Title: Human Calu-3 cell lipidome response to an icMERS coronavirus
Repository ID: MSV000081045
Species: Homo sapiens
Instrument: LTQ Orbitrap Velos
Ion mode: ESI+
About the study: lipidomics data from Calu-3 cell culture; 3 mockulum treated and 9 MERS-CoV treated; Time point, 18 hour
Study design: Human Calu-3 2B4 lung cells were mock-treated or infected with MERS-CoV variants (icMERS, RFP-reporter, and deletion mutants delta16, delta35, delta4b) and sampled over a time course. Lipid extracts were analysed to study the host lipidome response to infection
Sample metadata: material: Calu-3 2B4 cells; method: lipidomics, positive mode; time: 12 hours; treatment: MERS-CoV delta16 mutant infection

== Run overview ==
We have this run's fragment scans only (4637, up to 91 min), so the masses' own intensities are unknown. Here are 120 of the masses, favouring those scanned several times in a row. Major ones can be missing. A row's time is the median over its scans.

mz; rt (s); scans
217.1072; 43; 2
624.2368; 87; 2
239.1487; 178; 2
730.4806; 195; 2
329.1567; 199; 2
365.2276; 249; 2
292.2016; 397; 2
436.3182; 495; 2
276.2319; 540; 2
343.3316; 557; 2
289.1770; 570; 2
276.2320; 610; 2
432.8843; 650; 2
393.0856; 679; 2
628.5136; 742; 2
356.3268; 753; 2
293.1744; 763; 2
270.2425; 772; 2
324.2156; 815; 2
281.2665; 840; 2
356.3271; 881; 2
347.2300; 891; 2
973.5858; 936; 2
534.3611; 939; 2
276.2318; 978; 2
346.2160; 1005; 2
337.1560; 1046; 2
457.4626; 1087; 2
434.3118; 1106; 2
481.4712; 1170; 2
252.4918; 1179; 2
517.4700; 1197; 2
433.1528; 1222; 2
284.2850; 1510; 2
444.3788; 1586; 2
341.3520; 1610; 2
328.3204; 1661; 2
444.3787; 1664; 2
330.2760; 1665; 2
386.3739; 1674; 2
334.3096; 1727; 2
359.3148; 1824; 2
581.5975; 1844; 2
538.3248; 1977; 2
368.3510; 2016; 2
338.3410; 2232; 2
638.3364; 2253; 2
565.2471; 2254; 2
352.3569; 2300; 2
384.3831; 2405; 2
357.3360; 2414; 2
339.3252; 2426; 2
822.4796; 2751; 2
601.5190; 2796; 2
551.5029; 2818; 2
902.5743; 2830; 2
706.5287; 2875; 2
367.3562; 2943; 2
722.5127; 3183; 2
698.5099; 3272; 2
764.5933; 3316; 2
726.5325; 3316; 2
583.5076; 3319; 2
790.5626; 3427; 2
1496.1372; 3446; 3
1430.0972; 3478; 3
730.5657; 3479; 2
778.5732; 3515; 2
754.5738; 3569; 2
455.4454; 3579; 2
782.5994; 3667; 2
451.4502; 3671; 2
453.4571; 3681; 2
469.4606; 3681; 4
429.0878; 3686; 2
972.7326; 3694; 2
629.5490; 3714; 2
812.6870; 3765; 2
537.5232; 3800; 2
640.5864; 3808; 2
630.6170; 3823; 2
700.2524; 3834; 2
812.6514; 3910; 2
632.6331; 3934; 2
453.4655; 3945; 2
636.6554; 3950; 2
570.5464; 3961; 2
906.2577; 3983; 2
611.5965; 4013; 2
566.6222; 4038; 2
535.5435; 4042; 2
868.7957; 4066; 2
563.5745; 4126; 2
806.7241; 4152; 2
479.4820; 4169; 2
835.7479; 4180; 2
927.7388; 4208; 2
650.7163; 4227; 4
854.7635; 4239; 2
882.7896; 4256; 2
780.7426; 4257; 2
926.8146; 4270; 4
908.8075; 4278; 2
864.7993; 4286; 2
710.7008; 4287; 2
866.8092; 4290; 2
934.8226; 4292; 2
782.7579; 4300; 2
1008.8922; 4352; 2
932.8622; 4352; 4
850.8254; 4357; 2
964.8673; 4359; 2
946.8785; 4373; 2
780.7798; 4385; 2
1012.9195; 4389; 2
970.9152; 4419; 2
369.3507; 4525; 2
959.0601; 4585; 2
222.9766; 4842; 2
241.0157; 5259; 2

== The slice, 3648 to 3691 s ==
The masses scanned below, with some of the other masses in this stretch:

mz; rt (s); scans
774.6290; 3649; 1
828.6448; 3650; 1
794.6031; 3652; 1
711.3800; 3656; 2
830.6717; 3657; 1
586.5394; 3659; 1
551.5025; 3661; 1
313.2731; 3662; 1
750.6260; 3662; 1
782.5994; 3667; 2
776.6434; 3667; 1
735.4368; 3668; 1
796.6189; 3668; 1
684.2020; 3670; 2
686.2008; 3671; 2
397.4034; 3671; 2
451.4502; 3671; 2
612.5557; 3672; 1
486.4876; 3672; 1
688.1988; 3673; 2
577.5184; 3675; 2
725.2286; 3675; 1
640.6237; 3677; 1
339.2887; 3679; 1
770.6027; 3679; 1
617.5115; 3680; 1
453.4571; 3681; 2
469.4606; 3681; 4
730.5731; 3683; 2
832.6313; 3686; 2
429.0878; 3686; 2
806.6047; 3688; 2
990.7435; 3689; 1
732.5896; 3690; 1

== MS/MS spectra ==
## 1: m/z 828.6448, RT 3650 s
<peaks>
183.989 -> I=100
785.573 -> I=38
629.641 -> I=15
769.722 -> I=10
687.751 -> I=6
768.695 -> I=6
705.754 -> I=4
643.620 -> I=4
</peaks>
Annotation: Tentative composition C47H91NO8P+. This scan alone may not settle the call.

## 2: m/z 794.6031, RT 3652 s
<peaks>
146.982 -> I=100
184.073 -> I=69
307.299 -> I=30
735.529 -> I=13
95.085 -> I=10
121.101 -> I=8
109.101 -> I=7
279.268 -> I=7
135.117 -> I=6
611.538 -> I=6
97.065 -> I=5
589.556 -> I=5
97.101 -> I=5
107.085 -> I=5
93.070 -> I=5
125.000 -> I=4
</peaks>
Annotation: A weak lead: PC O-36:2, C44H86NO7P, [M+Na]+.
Assigned peaks:
m/z 735.529 C41H77NaO7P+ loss of C3H9N
m/z 589.556 C39H73O3+
m/z 307.299 C21H39O+
m/z 279.268 C19H35O+
m/z 146.982 C2H5NaO4P+
m/z 135.117 C10H15+
m/z 121.101 C9H13+
m/z 109.101 C8H13+
m/z 107.085 C8H11+
m/z 97.101 C7H13+
m/z 97.065 C6H9O+
m/z 95.085 C7H11+
m/z 93.070 C7H9+

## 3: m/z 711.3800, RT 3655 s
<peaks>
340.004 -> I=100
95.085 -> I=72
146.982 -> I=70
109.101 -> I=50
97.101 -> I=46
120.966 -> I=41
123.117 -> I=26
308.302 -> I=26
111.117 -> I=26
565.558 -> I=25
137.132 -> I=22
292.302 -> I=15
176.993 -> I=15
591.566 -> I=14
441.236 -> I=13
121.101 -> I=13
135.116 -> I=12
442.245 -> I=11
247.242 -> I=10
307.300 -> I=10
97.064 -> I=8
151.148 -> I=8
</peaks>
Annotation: By mass alone: 151.148 C11H19+, 137.132 C10H17+, 135.116 C10H15+, 123.117 C9H15+, 121.101 C9H13+, 111.117 C8H15+, 109.101 C8H13+, 97.101 C7H13+, 95.085 C7H11+. Formula: undetermined. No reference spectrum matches.

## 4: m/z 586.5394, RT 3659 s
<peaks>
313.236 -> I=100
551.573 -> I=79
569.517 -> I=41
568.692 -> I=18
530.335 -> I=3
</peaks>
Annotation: Tentative composition C35H72NO5+.

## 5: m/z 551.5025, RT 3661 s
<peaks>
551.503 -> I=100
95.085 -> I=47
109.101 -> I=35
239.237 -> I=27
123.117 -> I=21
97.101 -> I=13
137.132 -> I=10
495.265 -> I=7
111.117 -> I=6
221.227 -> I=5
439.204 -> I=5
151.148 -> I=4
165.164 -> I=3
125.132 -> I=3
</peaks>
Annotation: Composition C35H67O4+; not identified further. Class: Glycerolipids.
Assigned peaks:
m/z 551.503 C35H67O4+ precursor
m/z 239.237 C16H31O+
m/z 221.227 C16H29+
m/z 165.164 C12H21+
m/z 151.148 C11H19+
m/z 137.132 C10H17+
m/z 125.132 C9H17+
m/z 123.117 C9H15+
m/z 111.117 C8H15+
m/z 109.101 C8H13+
m/z 97.101 C7H13+
m/z 95.085 C7H11+

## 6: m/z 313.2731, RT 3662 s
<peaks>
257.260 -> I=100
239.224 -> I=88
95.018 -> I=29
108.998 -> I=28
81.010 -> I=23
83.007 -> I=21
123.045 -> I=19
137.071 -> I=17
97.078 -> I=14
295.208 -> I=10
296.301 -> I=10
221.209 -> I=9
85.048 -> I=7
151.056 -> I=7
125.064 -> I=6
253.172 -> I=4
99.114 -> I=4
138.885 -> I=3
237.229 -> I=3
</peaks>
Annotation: Tentative composition C19H37O3+. This scan alone may not settle the call.

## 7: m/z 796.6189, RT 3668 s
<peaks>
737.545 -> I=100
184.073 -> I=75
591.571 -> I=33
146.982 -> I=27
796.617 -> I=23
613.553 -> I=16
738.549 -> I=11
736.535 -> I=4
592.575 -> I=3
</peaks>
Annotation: Tentative composition C44H88NNaO7P+. Class: Glycerophospholipids.
Assigned peaks:
m/z 796.617 C44H88NNaO7P+ precursor
m/z 737.545 C41H79NaO7P+ loss of C3H9N
m/z 591.571 C39H75O3+
m/z 146.982 C2H5NaO4P+

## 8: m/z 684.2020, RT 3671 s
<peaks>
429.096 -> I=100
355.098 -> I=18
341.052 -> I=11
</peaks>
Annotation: Likely siloxane background ion. This scan alone may not settle the call.

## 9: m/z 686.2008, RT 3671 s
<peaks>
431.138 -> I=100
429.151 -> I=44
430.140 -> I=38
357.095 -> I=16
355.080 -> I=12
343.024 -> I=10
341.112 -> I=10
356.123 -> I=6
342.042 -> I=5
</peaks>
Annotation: Likely siloxane background ion. This scan alone may not settle the call.

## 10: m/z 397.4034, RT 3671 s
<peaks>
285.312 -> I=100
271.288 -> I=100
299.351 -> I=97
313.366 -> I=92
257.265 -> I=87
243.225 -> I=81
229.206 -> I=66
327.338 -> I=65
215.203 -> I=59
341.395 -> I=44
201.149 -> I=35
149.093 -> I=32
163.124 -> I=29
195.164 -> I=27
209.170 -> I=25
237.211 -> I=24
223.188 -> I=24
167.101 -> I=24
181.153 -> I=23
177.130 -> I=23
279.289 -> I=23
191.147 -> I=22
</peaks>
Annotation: Tentative composition C26H53O2+. This scan alone may not settle the call. Some main peaks are unassigned, so the spectrum may be mixed.

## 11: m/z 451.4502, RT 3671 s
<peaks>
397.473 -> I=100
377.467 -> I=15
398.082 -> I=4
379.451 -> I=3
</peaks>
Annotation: Tentative composition C30H59O2+. This ion alone may not settle the call. Some main peaks are unassigned, so the spectrum may be mixed.

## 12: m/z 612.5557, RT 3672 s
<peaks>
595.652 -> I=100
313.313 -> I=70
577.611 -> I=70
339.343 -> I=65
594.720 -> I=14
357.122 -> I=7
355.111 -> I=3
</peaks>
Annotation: Tentative composition C37H74NO5+. Some main peaks are unassigned, so the spectrum may be mixed.

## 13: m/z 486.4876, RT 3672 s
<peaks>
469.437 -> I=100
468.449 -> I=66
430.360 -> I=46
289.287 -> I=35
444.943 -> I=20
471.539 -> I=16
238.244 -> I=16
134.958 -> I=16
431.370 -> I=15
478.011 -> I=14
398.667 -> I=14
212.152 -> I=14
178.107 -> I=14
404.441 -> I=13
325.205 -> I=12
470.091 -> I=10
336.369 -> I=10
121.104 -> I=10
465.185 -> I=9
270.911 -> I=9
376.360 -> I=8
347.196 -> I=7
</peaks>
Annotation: Tentative composition C30H64NO3+. This scan alone may not settle the call.

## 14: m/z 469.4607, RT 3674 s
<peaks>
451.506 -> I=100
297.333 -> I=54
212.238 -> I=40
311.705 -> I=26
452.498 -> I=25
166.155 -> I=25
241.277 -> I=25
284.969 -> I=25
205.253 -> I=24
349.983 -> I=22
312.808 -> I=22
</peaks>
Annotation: Tentative composition C30H61O3+. This scan alone may not settle the call.

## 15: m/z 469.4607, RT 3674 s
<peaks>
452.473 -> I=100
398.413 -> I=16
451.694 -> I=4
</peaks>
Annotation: Tentative composition C30H61O3+. This scan alone may not settle the call. Some main peaks are unassigned, so the spectrum may be mixed.

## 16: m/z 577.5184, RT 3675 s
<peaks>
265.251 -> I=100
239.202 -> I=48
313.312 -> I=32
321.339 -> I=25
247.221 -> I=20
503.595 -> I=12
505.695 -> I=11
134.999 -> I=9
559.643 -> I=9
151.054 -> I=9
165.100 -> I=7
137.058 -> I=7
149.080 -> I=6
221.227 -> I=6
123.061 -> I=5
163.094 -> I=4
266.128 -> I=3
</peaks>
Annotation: Tentative composition C37H69O4+.

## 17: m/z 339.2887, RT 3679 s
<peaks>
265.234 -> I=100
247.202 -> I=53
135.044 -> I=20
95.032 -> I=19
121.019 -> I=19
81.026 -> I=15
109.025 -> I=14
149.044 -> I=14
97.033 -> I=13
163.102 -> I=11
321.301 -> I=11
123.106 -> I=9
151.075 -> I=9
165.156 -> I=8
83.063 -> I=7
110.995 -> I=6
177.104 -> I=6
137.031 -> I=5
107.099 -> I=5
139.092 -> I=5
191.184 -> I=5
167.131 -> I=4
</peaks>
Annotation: Tentative composition C21H39O3+. This scan alone may not settle the call.

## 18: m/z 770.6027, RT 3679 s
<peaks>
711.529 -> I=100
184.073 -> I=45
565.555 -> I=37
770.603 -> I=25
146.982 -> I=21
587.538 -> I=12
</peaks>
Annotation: Tentative composition C42H86NNaO7P+. Class: Glycerophospholipids.
Assigned peaks:
m/z 770.603 C42H86NNaO7P+ precursor
m/z 711.529 C39H77NaO7P+ loss of C3H9N
m/z 565.555 C37H73O3+
m/z 146.982 C2H5NaO4P+

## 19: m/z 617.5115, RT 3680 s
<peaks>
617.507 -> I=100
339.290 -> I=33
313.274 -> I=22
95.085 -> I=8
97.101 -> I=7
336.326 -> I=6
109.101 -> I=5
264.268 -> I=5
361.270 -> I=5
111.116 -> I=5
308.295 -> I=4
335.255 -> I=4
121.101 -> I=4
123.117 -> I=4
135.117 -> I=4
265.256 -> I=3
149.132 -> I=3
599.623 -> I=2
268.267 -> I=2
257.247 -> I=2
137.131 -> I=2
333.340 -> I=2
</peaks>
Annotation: By mass alone: 135.117 C10H15+, 123.117 C9H15+, 121.101 C9H13+, 111.116 C8H15+, 109.101 C8H13+, 97.101 C7H13+, 95.085 C7H11+. Tentative formulas, best first: C34H69N2O7+, score 0.13. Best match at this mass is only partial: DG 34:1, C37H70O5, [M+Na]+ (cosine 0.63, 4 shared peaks).

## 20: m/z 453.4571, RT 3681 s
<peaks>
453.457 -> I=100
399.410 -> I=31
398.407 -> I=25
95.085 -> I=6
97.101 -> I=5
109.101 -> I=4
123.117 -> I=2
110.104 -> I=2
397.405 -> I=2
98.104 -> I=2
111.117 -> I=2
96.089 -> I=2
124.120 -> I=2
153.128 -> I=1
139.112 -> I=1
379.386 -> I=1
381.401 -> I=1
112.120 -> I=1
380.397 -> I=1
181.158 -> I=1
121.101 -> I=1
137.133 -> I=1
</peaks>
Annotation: By mass alone: 123.117 C9H15+, 111.117 C8H15+, 109.101 C8H13+, 97.101 C7H13+, 95.085 C7H11+. Formula: undetermined. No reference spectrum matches.

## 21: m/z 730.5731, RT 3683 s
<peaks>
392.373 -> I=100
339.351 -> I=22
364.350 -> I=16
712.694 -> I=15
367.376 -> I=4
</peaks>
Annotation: Tentative composition C41H81NO7P+. This scan alone may not settle the call. Some main peaks are unassigned, so the spectrum may be mixed.

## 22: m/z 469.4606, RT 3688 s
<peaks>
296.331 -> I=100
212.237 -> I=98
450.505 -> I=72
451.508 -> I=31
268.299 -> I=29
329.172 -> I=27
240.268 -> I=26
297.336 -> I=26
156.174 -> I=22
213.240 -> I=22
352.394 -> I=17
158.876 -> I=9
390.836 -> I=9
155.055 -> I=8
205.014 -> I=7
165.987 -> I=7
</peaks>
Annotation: Tentative composition C30H61O3+. This scan alone may not settle the call.

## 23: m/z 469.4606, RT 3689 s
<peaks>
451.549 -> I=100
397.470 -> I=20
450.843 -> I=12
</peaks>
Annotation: Tentative composition C30H61O3+. This scan alone may not settle the call. Some main peaks are unassigned, so the spectrum may be mixed.

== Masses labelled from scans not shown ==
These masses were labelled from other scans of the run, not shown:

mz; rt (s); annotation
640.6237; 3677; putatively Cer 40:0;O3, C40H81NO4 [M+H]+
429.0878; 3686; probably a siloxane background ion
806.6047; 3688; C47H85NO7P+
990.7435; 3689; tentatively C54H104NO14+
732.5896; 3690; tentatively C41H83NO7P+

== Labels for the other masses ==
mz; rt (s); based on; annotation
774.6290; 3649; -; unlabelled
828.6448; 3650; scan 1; tentatively C47H91NO8P+
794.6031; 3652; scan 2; tentatively PC O-36:2, C44H86NO7P [M+Na]+
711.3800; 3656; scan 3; unlabelled
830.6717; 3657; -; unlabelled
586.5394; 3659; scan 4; tentatively C35H72NO5+
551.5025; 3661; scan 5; C35H67O4+
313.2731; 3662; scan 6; tentatively C19H37O3+
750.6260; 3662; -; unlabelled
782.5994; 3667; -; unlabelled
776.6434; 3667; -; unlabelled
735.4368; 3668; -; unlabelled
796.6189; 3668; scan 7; tentatively C44H88NNaO7P+
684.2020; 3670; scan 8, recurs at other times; probably a siloxane background ion (perhaps background, or a peak's tail)
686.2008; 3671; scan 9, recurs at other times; probably a siloxane background ion (perhaps background, or a peak's tail)
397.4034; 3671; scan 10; tentatively C26H53O2+ (the spectrum may be mixed)
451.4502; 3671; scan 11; tentatively C30H59O2+ (the spectrum may be mixed)
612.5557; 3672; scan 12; tentatively C37H74NO5+ (the spectrum may be mixed)
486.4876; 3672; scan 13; tentatively C30H64NO3+
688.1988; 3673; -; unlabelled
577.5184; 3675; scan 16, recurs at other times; tentatively C37H69O4+ (perhaps background, or a peak's tail)
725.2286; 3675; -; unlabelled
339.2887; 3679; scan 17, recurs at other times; tentatively C21H39O3+ (perhaps background, or a peak's tail)
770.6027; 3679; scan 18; tentatively C42H86NNaO7P+
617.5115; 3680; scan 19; unlabelled
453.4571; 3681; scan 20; unlabelled
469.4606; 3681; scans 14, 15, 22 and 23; tentatively C30H61O3+
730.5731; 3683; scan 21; tentatively C41H81NO7P+ (the spectrum may be mixed)
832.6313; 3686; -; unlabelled